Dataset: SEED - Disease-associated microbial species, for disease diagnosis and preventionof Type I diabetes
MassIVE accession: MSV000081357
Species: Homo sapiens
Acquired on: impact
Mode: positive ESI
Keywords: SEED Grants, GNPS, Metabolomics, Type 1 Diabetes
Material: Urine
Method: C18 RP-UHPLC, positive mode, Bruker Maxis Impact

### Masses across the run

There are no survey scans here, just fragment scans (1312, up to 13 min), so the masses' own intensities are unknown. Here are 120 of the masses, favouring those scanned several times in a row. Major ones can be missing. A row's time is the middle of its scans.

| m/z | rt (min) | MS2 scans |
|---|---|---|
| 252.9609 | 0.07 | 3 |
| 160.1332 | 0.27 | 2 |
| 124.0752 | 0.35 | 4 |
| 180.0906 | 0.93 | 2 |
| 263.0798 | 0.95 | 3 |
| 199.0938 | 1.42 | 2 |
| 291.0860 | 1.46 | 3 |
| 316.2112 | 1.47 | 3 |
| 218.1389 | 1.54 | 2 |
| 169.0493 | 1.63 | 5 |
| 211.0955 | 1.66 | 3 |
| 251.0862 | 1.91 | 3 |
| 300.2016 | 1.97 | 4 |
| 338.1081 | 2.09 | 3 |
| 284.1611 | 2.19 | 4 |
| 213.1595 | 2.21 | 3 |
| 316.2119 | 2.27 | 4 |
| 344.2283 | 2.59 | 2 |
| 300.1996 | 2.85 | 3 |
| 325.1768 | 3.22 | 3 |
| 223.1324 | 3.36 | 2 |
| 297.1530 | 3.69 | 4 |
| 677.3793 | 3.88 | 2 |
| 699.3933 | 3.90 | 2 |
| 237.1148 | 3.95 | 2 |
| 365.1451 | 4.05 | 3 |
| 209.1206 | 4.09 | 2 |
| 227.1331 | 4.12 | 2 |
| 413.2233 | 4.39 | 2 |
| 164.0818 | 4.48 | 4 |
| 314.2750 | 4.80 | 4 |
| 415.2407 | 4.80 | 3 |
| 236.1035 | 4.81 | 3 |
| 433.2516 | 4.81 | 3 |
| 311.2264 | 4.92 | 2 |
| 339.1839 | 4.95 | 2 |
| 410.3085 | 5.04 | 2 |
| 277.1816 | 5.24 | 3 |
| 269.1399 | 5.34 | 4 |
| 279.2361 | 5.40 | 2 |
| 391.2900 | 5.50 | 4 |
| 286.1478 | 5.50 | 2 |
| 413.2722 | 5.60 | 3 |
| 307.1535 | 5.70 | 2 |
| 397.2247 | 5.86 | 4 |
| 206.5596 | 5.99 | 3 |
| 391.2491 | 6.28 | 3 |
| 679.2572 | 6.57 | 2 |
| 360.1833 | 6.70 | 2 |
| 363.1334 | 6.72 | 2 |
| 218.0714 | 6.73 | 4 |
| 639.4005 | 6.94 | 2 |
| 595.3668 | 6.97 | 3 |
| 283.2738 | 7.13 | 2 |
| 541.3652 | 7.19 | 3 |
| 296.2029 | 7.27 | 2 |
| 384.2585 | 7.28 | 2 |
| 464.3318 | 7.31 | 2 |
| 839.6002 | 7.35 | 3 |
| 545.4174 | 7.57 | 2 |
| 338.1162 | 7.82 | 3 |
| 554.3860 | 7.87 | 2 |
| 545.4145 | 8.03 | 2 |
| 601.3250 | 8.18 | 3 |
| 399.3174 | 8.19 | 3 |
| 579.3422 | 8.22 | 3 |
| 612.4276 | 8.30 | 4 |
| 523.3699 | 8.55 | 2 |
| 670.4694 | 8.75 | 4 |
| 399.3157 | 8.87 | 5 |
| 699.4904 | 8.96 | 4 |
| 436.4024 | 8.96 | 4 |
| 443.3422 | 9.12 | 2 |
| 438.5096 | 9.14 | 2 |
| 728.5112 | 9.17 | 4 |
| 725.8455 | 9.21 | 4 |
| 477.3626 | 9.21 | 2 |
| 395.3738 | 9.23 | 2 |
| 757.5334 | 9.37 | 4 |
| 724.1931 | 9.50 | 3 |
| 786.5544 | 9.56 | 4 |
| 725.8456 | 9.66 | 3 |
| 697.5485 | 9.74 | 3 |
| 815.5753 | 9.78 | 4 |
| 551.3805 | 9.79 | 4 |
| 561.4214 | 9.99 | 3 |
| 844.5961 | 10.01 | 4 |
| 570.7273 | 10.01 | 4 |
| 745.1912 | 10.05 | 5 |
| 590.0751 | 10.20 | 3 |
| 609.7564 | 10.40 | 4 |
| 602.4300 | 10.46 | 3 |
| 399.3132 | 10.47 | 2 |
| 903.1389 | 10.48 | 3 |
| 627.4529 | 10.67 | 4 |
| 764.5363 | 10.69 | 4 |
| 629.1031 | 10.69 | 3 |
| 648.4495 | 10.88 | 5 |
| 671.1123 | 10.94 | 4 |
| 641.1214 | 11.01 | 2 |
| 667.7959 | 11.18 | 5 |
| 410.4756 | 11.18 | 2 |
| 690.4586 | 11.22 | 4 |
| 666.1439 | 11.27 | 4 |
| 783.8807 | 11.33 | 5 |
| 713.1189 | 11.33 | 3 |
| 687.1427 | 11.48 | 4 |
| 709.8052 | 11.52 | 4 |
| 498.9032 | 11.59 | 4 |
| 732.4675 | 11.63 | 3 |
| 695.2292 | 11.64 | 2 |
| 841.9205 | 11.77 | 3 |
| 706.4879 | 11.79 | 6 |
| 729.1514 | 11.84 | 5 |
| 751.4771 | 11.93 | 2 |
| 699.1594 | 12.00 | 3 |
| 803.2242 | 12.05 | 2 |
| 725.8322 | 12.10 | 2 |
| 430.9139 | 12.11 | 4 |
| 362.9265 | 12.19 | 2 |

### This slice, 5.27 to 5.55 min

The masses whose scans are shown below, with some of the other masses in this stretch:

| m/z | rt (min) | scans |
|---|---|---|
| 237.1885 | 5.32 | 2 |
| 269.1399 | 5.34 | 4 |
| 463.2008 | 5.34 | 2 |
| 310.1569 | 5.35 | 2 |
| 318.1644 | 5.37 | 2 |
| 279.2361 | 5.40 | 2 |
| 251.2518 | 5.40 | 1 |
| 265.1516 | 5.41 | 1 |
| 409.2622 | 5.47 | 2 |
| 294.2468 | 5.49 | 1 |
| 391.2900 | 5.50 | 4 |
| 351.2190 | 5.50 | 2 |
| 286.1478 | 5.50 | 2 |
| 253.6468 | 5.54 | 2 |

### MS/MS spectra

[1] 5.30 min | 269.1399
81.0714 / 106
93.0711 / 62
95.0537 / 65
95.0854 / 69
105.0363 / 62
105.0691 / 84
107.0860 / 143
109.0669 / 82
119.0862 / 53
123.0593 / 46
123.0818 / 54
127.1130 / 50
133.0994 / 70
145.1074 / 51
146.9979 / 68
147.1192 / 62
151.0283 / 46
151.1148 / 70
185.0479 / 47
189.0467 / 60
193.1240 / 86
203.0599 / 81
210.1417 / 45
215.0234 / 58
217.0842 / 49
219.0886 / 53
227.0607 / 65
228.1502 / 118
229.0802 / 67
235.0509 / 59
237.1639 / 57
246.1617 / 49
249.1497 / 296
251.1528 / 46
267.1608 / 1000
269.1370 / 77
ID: Best ion formula, uncertain: C14H21O5+. This scan alone may not settle the call. Much of the strong signal is not assigned to this ion.

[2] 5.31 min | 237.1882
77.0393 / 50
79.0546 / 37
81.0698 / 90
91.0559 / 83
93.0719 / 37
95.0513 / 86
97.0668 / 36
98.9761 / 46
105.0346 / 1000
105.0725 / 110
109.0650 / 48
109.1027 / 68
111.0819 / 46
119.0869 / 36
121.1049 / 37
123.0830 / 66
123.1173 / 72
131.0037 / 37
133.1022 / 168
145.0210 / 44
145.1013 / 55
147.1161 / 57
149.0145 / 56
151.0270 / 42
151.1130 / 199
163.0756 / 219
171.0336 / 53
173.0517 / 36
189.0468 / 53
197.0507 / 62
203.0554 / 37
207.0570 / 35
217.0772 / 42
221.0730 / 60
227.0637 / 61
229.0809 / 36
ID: Ion C15H25O2+, likely [M+H]+ of C15H24O2; structure open. This scan alone may not settle the call. Confidence 0.85.
Fragment ions:
151.1130 = C10H15O+
147.1161 = C11H15+
133.1022 = C10H13+
123.1173 = C9H15+
111.0819 = C7H11O+
109.1027 = C8H13+
109.0650 = C7H9O+
105.0346 = C7H5O+
91.0559 = C7H7+
81.0698 = C6H9+
77.0393 = C6H5+

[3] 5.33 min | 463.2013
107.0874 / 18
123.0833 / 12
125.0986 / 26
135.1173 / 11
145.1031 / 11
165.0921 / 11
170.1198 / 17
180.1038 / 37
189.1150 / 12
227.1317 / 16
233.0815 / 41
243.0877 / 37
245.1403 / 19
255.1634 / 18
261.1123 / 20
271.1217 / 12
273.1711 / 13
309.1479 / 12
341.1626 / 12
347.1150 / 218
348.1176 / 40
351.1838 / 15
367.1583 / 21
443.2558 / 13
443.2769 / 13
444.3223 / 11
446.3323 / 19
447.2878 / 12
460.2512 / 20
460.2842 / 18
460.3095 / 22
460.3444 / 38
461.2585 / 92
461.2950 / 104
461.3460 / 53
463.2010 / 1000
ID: Small ions: 170.1198 C9H16NO2+, 107.0874 C8H11+. No confident formula. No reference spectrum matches.

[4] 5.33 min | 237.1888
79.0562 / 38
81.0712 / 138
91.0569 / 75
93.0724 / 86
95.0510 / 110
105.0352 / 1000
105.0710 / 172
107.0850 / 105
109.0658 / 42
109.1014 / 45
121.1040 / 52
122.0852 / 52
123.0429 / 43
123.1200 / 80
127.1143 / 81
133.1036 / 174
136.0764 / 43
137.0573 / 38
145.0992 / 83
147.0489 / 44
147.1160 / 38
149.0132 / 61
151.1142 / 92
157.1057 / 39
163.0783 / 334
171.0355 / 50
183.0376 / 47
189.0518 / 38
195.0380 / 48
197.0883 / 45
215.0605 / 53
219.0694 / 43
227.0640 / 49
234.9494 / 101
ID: Small ions: 95.0510 C6H7O+, 81.0712 C6H9+. No confident formula. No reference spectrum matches.

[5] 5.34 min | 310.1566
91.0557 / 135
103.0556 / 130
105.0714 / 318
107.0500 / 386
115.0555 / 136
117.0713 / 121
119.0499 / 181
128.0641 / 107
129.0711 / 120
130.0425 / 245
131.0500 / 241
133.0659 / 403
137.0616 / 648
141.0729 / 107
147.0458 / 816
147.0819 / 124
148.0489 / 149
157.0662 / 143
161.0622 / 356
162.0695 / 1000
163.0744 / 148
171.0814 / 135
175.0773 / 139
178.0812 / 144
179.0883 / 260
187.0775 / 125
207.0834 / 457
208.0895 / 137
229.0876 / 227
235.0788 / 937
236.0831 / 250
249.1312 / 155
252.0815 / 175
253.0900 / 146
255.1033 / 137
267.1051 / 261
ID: Tentative formulas, best first: C17H25ClNO2+ 0.10. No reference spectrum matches.

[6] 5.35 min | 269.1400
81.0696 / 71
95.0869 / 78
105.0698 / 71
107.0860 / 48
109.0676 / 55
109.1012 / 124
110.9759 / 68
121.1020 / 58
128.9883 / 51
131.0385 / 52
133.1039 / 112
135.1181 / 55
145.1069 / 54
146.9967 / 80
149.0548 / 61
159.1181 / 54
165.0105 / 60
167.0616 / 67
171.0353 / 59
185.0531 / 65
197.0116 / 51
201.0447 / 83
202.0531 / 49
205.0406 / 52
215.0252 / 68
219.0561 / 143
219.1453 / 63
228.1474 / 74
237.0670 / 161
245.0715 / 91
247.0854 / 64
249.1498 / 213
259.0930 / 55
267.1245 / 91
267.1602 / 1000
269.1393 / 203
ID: Best ion formula, uncertain: C14H21O5+. This scan alone may not settle the call. Much of the strong signal is not assigned to this ion.

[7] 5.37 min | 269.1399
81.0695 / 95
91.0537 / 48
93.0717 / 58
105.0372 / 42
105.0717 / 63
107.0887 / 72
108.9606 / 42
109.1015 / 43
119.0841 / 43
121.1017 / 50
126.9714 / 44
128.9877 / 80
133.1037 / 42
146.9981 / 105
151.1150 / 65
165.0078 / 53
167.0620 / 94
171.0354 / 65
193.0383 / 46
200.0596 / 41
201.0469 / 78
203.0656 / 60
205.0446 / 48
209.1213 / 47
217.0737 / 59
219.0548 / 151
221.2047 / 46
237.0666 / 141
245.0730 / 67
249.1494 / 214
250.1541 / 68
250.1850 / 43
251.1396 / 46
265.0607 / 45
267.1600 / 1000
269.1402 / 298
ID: Reads as calcium adduct ion (CaC11H26O3Na+). Confidence 0.62.

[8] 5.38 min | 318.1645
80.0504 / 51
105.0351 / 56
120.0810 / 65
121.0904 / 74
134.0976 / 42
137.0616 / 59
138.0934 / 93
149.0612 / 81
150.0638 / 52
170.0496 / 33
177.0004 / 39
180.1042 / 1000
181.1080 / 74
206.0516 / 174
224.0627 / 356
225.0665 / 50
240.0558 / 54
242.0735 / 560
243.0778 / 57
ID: Small ions: 138.0934 C8H12NO+, 80.0504 C5H6N+. No confident formula. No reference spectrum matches.

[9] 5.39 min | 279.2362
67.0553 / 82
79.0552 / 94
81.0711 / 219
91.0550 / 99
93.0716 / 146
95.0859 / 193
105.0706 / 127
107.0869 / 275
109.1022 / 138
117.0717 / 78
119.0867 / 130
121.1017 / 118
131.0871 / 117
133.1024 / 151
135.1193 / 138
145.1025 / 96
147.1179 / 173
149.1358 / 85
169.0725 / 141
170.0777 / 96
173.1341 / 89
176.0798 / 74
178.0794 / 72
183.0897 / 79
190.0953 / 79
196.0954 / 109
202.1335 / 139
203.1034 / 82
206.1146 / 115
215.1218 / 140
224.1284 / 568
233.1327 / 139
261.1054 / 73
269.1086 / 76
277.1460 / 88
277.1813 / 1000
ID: Best ion formula, uncertain: C12H31N4O3+. Possibly formed in the source. Much of the strong signal is not assigned to this ion.

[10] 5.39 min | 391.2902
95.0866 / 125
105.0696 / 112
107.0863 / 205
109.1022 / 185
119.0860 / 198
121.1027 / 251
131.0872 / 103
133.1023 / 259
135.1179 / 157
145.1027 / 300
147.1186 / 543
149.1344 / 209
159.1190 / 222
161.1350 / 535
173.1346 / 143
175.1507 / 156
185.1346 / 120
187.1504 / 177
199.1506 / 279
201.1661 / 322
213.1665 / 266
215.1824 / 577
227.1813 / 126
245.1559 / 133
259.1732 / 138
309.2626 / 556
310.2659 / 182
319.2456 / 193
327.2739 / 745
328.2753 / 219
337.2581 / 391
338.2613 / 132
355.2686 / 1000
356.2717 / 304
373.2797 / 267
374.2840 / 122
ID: Losses from the precursor: H2O to 373.2797, 2 H2O to 355.2686, 3 H2O to 337.2581, CH2O2 + H2O to 327.2739. Small ions: 149.1344 C11H17+, 135.1179 C10H15+, 121.1027 C9H13+, 109.1022 C8H13+, 107.0863 C8H11+, 95.0866 C7H11+. Tentative formulas, best first: C21H43O4S+ 0.25. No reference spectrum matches.

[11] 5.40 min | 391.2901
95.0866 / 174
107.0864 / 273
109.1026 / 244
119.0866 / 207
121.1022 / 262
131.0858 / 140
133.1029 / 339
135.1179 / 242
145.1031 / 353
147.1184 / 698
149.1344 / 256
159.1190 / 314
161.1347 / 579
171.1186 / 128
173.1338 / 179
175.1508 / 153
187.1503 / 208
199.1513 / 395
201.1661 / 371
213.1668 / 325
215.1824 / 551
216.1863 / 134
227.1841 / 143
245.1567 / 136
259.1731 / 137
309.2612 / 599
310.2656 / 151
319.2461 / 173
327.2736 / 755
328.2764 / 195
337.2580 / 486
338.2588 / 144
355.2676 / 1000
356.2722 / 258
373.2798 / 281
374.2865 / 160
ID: Losses from the precursor: H2O to 373.2798, 2 H2O to 355.2676, 3 H2O to 337.2580, CH2O2 + H2O to 327.2736. Small ions: 149.1344 C11H17+, 135.1179 C10H15+, 121.1022 C9H13+, 109.1026 C8H13+, 107.0864 C8H11+, 95.0866 C7H11+. Tentative formulas, best first: C21H43O4S+ 0.25. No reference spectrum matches.

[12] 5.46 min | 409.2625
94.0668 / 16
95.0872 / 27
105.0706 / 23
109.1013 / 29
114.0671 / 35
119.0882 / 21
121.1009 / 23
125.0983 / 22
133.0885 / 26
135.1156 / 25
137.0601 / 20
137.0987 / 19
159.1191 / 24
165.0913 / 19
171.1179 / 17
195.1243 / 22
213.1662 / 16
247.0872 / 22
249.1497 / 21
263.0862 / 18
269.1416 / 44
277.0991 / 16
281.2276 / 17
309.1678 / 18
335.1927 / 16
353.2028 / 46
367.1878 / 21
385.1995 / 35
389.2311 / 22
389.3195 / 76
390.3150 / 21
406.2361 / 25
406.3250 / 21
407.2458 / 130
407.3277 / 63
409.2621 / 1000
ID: Losses from the precursor: C4H8 to 353.2028. Small ions: 95.0872 C7H11+, 94.0668 C6H8N+. No confident formula. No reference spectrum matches.

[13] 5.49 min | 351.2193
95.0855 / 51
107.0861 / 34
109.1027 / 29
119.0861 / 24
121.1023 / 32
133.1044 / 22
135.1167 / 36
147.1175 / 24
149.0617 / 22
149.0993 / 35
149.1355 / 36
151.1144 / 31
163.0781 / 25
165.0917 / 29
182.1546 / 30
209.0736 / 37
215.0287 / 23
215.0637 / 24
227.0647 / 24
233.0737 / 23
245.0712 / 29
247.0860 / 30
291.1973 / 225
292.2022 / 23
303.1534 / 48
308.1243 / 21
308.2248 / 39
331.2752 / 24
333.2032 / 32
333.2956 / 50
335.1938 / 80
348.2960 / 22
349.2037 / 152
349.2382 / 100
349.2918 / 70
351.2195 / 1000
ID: Best ion formula, uncertain: C20H31O5+.

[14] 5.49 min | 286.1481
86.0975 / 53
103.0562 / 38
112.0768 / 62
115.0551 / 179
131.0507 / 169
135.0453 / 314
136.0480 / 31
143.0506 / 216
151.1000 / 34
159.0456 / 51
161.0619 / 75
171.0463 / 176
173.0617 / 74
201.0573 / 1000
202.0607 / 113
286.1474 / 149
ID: Tentative formulas, best first: C14H24NO3S+ 0.50. Top candidate: [M+H]+ of C14H23NO3S. If C14H24NO3S+: assigned product ions: 201.0573 C9H13O3S+, 173.0617 C8H13O2S+, 171.0463 C8H11O2S+, 161.0619 C7H13O2S+, 143.0506 C10H7O+, 135.0453 C8H7O2+, 131.0507 C9H7O+, 115.0551 C9H7+, 112.0768 C6H10NO+, 86.0975 C5H12N+. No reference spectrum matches.

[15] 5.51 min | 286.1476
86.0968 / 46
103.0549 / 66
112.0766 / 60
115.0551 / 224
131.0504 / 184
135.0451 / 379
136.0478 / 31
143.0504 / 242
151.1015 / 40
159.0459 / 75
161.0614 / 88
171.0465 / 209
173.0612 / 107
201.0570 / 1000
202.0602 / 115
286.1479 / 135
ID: The ion is C17H20NO3+.

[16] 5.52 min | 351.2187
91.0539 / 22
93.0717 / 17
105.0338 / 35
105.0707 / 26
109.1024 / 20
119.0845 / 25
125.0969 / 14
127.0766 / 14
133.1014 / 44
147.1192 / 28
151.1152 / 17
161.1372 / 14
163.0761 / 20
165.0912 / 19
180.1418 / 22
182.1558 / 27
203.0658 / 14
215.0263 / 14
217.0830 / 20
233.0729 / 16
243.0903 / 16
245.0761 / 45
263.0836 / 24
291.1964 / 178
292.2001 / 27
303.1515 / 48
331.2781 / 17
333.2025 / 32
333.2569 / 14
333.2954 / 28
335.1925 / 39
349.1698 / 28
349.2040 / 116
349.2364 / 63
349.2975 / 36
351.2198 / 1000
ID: Best ion formula, uncertain: C20H31O5+.

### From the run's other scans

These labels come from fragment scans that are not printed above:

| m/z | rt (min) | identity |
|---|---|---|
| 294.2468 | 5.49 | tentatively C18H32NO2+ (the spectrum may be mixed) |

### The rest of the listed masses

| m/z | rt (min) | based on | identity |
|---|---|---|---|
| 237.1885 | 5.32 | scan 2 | probably C15H24O2 [M+H]+ |
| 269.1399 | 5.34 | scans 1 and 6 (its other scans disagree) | tentatively C14H21O5+ (the spectrum may be mixed) |
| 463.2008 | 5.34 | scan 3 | not assigned |
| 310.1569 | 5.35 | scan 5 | not assigned |
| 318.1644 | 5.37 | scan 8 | not assigned |
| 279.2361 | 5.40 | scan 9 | tentatively C12H31N4O3+ (the spectrum may be mixed) |
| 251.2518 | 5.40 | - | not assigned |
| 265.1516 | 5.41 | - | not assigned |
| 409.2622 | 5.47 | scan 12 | not assigned |
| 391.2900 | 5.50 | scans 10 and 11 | not assigned |
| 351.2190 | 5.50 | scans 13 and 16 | tentatively C20H31O5+ |
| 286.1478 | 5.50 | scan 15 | probably C17H20NO3+ |
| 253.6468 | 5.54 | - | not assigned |